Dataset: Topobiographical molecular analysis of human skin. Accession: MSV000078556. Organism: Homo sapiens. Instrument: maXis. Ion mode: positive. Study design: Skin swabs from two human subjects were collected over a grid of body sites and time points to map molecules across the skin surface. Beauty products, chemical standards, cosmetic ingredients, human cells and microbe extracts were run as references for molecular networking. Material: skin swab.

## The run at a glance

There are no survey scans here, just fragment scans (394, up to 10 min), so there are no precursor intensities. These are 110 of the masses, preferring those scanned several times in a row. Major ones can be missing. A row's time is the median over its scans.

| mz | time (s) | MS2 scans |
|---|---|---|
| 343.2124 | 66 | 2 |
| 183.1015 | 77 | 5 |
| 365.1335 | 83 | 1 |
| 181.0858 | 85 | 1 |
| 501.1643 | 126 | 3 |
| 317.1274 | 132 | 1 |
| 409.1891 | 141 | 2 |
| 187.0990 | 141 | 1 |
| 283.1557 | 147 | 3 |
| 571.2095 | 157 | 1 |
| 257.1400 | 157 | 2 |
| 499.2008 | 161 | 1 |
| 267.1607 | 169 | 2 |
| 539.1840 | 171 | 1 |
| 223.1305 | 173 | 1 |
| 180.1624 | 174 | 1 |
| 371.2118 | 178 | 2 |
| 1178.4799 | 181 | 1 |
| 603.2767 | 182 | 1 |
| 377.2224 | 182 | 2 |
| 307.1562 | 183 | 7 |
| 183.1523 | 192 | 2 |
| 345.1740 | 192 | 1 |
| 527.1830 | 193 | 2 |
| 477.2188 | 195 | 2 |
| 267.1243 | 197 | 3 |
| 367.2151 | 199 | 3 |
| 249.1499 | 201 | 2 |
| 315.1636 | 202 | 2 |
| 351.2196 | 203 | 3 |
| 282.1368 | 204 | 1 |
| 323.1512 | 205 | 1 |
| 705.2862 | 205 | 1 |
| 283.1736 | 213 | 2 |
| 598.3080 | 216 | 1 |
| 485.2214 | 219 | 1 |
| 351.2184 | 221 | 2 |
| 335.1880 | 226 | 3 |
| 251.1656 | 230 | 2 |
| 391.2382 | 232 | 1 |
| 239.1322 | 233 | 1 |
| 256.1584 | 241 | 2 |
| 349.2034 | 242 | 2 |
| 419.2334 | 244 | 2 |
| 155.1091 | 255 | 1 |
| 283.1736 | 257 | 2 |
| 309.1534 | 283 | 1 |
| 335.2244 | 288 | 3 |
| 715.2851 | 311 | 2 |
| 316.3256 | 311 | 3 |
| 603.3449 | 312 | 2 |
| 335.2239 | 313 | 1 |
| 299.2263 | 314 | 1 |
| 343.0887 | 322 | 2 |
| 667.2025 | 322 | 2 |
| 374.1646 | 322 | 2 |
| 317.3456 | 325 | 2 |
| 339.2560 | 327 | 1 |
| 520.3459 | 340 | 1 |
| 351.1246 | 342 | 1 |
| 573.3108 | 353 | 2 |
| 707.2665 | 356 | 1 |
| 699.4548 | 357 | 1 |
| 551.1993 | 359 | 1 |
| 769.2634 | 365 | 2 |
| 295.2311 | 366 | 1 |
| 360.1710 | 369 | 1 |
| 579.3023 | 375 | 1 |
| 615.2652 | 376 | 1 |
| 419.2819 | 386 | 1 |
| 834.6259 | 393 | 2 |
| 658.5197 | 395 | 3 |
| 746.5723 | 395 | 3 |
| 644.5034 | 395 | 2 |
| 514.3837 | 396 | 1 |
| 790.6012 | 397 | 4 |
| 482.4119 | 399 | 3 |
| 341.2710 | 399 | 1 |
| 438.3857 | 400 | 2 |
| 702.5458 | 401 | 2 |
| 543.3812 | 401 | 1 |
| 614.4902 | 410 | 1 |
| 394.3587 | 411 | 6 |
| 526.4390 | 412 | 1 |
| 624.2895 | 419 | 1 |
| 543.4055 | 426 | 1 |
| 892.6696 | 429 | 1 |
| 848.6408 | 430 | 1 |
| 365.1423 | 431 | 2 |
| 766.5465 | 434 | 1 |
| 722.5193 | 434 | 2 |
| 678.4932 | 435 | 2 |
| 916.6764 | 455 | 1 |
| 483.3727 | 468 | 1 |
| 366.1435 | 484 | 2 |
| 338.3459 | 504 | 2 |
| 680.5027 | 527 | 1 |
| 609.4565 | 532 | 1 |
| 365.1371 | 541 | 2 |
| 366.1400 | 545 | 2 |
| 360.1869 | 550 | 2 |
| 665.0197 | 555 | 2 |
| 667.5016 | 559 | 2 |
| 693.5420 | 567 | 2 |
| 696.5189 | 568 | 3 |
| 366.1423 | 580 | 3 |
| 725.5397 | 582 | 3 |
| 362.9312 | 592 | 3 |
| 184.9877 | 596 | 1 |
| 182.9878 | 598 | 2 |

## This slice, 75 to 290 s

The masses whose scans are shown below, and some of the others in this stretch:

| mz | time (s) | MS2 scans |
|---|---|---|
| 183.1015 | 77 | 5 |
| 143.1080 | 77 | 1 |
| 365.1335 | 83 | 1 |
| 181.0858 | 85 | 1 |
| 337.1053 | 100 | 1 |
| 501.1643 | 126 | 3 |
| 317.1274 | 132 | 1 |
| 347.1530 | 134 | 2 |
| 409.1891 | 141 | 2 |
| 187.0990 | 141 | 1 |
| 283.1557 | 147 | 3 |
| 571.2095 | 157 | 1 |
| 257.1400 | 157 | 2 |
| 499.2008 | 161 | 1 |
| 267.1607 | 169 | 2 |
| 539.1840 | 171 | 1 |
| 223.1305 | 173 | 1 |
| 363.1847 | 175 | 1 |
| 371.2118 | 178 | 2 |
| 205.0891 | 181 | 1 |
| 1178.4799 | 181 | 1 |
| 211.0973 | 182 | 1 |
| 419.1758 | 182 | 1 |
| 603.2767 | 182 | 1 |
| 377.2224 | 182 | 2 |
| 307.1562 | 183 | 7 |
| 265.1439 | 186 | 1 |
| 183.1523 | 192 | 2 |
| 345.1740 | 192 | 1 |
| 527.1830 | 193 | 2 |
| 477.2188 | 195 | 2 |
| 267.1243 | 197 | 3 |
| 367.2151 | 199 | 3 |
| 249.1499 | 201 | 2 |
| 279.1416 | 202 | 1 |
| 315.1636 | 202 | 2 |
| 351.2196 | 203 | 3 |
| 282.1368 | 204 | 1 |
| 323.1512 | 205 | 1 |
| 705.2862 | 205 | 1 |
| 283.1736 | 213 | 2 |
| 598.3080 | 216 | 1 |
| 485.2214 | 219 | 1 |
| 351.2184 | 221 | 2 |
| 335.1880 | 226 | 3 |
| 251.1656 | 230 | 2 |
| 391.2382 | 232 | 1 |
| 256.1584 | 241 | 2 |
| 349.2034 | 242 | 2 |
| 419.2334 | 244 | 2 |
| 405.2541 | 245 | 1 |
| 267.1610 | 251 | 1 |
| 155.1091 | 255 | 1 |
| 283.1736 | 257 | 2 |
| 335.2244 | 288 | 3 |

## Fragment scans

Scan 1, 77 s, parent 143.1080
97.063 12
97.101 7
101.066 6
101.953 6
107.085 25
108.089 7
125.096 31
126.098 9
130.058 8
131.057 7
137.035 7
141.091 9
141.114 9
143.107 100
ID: C8H15O2+; most likely C8H14O2 as [M+H]+. No structure assigned.

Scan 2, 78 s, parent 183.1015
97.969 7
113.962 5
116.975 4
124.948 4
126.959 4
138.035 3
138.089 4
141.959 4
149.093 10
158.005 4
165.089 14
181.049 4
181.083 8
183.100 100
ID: Tentative composition C10H15O3+. This scan alone may not settle the call.

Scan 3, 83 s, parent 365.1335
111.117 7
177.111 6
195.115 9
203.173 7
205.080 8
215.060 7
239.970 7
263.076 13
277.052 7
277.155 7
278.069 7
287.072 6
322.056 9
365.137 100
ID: The ion is C20H22NaO5+. This ion alone may not settle the call.

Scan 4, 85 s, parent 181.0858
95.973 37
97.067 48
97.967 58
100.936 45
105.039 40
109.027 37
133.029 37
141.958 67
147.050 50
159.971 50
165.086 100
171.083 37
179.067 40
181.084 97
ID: Tentative composition C10H13O3+. This ion alone may not settle the call. Much of the strong signal is not assigned to this ion.

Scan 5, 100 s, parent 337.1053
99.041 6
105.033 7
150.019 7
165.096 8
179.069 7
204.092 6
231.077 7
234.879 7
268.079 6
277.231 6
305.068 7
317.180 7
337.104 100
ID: The ion is C18H18NaO5+. This ion alone may not settle the call.

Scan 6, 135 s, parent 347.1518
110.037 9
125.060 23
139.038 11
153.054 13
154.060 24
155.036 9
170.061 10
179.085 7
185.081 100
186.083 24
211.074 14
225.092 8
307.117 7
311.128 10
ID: Tentative composition C19H23O6+. This scan alone may not settle the call. Estimated probability 0.52.
Fragment ions:
- 125.060: C7H9O2+
- 139.038: C7H7O3+
- 153.054: C8H9O3+
- 179.085: C14H11+
- 185.081: C9H13O4+
- 211.074: C14H11O2+
- 225.092: C15H13O2+
- 307.117: C16H19O6+ (C3H4 lost)
- 311.128: C19H19O4+ (2 H2O lost)

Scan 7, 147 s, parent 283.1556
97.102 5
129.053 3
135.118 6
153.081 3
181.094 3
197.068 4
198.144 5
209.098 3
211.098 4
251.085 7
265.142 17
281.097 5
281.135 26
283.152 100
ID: Tentative composition C15H23O5+. This scan alone may not settle the call.

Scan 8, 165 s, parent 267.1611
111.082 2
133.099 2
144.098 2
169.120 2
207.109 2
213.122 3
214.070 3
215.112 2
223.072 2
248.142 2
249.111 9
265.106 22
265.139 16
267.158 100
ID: Tentative composition C15H23O4+. This scan alone may not settle the call.

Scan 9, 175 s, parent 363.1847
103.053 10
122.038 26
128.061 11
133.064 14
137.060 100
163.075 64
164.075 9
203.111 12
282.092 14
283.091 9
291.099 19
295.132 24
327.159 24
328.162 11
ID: Tentatively Secoisolariciresinol, COc1cc(CC(CO)C(CO)Cc2ccc(O)c(OC)c2)ccc1O or a related isomer (C20H26O6, [M+H]+). Estimated probability 0.56.
Fragment ions:
- 103.053: C8H7+
- 133.064: C9H9O+
- 137.060: C8H9O2+
- 163.075: C10H11O2+
- 295.132: C19H19O3+
- 327.159: C20H23O4+ (2 H2O lost)
Structure candidates for C20H26O6 [M+H]+, most likely first:
- Secoisolariciresinol, COc1cc(CC(CO)C(CO)Cc2ccc(O)c(OC)c2)ccc1O, p=30%
- Ligraminol E, COc1cc(CC(CO)Oc2ccc(CCCO)cc2OC)ccc1O, p=4%
- Tetrahydrodehydrodiconiferyl alcohol, COc1cc(CC(CO)c2cc(CCCO)cc(OC)c2O)ccc1O, p=4%
- COc1cc(CC(CO)C(CO)Cc2ccc(O)c(CO)c2)ccc1O, p=3%
- not listed, p=59%

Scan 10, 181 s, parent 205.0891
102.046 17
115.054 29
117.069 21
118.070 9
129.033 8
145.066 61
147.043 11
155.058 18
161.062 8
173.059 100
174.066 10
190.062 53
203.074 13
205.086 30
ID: Likely calcium adduct ion: CaC11H17O+. Estimated probability 0.55.

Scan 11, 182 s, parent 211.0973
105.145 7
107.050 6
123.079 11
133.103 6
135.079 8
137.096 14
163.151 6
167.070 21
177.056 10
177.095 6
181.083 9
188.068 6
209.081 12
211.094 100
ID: Tentative composition C11H15O4+.

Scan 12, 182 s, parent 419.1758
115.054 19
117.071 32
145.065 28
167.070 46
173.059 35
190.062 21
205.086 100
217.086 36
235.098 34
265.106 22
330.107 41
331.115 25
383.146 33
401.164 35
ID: Reads as metal adduct ion. Estimated probability 0.55.

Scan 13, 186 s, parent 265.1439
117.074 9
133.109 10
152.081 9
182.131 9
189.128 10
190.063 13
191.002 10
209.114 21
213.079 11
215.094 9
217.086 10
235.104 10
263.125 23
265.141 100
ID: Tentative composition C15H21O4+.

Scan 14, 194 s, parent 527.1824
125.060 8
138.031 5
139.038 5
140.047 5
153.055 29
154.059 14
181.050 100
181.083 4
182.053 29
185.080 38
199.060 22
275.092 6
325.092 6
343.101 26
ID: Tentatively COc1cc(C(=O)OCC2OC(Oc3cc(OC)c(OC)c(OC)c3)C(O)C(O)C2O)cc(OC)c1O or a related isomer (C24H30O13, [M+H]+). Estimated probability 0.52. Likely class: Tannins.
Fragment ions:
- 125.060: C7H9O2+
- 139.038: C7H7O3+
- 153.055: C8H9O3+
- 181.050: C9H9O4+
- 181.083: C10H13O3+
- 185.080: C9H13O4+
- 199.060: C9H11O5+
- 275.092: C15H15O5+
- 325.092: C15H17O8+
- 343.101: C15H19O9+
Structure candidates for C24H30O13 [M+H]+, most likely first:
- COc1cc(C(=O)OCC2OC(Oc3cc(OC)c(OC)c(OC)c3)C(O)C(O)C2O)cc(OC)c1O, p=12%
- COc1cc(OC)c(OC2OC(COC(=O)c3cc(OC)c(O)c(OC)c3)C(O)C(O)C2O)c(OC)c1 (in silico), p=4%
- not listed, p=84%

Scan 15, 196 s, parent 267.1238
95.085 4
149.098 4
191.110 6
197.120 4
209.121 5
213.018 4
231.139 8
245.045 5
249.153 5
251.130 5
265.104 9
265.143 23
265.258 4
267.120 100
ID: Tentative composition C14H19O5+. This scan alone may not settle the call.

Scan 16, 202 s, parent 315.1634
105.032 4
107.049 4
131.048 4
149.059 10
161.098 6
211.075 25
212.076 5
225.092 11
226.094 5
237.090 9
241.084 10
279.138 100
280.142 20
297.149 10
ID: Reads as metal adduct ion. Estimated probability 0.55.

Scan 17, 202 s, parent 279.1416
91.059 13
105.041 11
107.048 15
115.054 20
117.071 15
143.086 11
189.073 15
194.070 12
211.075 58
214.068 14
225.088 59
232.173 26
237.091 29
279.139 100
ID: Tentative composition C12H23O7+. May be an in-source fragment. Much of the strong signal is not assigned to this ion.

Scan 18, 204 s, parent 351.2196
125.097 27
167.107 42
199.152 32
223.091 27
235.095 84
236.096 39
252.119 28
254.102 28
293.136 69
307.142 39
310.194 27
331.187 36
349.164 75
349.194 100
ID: Tentative composition C20H31O5+. This scan alone may not settle the call.

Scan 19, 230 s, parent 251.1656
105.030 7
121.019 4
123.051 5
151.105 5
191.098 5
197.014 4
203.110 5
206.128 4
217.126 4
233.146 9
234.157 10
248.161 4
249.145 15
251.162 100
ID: Tentative composition C15H23O3+. This scan alone may not settle the call.

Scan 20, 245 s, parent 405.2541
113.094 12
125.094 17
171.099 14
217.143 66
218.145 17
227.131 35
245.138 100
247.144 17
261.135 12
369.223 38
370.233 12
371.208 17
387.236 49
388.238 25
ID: Tentative composition C24H34N2NaO2+. This ion alone may not settle the call. Estimated probability 0.50.
Fragment ions:
- 113.094: C7H13O+
- 261.135: C16H18N2Na+
- 387.236: C24H32N2NaO+ (H2O lost)

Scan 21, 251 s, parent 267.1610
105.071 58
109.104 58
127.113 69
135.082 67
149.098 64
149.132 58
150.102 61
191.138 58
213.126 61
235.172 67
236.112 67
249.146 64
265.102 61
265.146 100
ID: Tentative composition C15H23O4+.

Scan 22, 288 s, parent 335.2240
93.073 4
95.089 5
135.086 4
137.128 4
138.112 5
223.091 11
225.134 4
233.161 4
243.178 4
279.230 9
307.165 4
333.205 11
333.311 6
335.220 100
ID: Tentative composition C20H31O4+. This scan alone may not settle the call.

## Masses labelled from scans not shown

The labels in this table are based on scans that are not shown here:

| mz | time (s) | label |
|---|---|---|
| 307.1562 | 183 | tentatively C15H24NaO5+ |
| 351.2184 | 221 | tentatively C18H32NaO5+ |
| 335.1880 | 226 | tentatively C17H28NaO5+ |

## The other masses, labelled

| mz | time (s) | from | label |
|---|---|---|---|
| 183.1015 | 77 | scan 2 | tentatively C10H15O3+ |
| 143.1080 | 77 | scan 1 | probably C8H14O2 [M+H]+ |
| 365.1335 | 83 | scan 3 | probably C20H22NaO5+ |
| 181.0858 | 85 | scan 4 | tentatively C10H13O3+ (the spectrum may be mixed) |
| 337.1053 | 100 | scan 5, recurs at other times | probably C18H18NaO5+ (perhaps background, or a peak's tail) |
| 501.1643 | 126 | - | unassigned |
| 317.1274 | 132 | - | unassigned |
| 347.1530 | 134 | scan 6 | tentatively C19H23O6+ |
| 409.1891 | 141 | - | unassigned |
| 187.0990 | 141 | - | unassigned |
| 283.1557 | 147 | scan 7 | tentatively C15H23O5+ |
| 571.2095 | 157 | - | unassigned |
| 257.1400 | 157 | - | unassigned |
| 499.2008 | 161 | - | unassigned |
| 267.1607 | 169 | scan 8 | tentatively C15H23O4+ |
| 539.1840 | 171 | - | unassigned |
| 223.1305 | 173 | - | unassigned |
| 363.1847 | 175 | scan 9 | tentatively Secoisolariciresinol or an isomer, C20H26O6 [M+H]+ |
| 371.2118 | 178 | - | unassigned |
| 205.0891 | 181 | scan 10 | probably a calcium adduct ion |
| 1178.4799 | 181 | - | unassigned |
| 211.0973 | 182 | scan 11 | tentatively C11H15O4+ |
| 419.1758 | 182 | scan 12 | probably a metal adduct ion |
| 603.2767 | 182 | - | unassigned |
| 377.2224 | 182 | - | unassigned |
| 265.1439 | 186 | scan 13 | tentatively C15H21O4+ |
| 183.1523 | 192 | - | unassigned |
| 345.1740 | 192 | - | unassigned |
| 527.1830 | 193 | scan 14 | tentatively COc1cc(C(=O)OCC2OC(Oc3cc(OC)c(OC)c(OC)c3)C(O)C(O)C2O)cc(OC)c1O or an isomer, C24H30O13 [M+H]+ |
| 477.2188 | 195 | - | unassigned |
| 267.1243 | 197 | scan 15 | tentatively C14H19O5+ |
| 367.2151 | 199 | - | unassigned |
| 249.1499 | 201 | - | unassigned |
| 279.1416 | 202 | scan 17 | tentatively C12H23O7+ (the spectrum may be mixed) |
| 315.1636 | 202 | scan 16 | probably a metal adduct ion |
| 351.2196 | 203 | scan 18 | tentatively C20H31O5+ |
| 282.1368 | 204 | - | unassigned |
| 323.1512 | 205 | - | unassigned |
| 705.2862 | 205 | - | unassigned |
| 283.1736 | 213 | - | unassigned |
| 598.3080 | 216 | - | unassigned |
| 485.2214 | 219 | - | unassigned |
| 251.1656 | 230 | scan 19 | tentatively C15H23O3+ |
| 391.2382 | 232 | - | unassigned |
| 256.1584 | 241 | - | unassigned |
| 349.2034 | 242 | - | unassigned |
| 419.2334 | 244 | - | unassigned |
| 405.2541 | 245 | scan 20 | tentatively C24H34N2NaO2+ |
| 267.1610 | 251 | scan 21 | tentatively C15H23O4+ |
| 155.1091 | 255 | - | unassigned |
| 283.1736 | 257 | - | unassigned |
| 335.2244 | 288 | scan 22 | tentatively C20H31O4+ |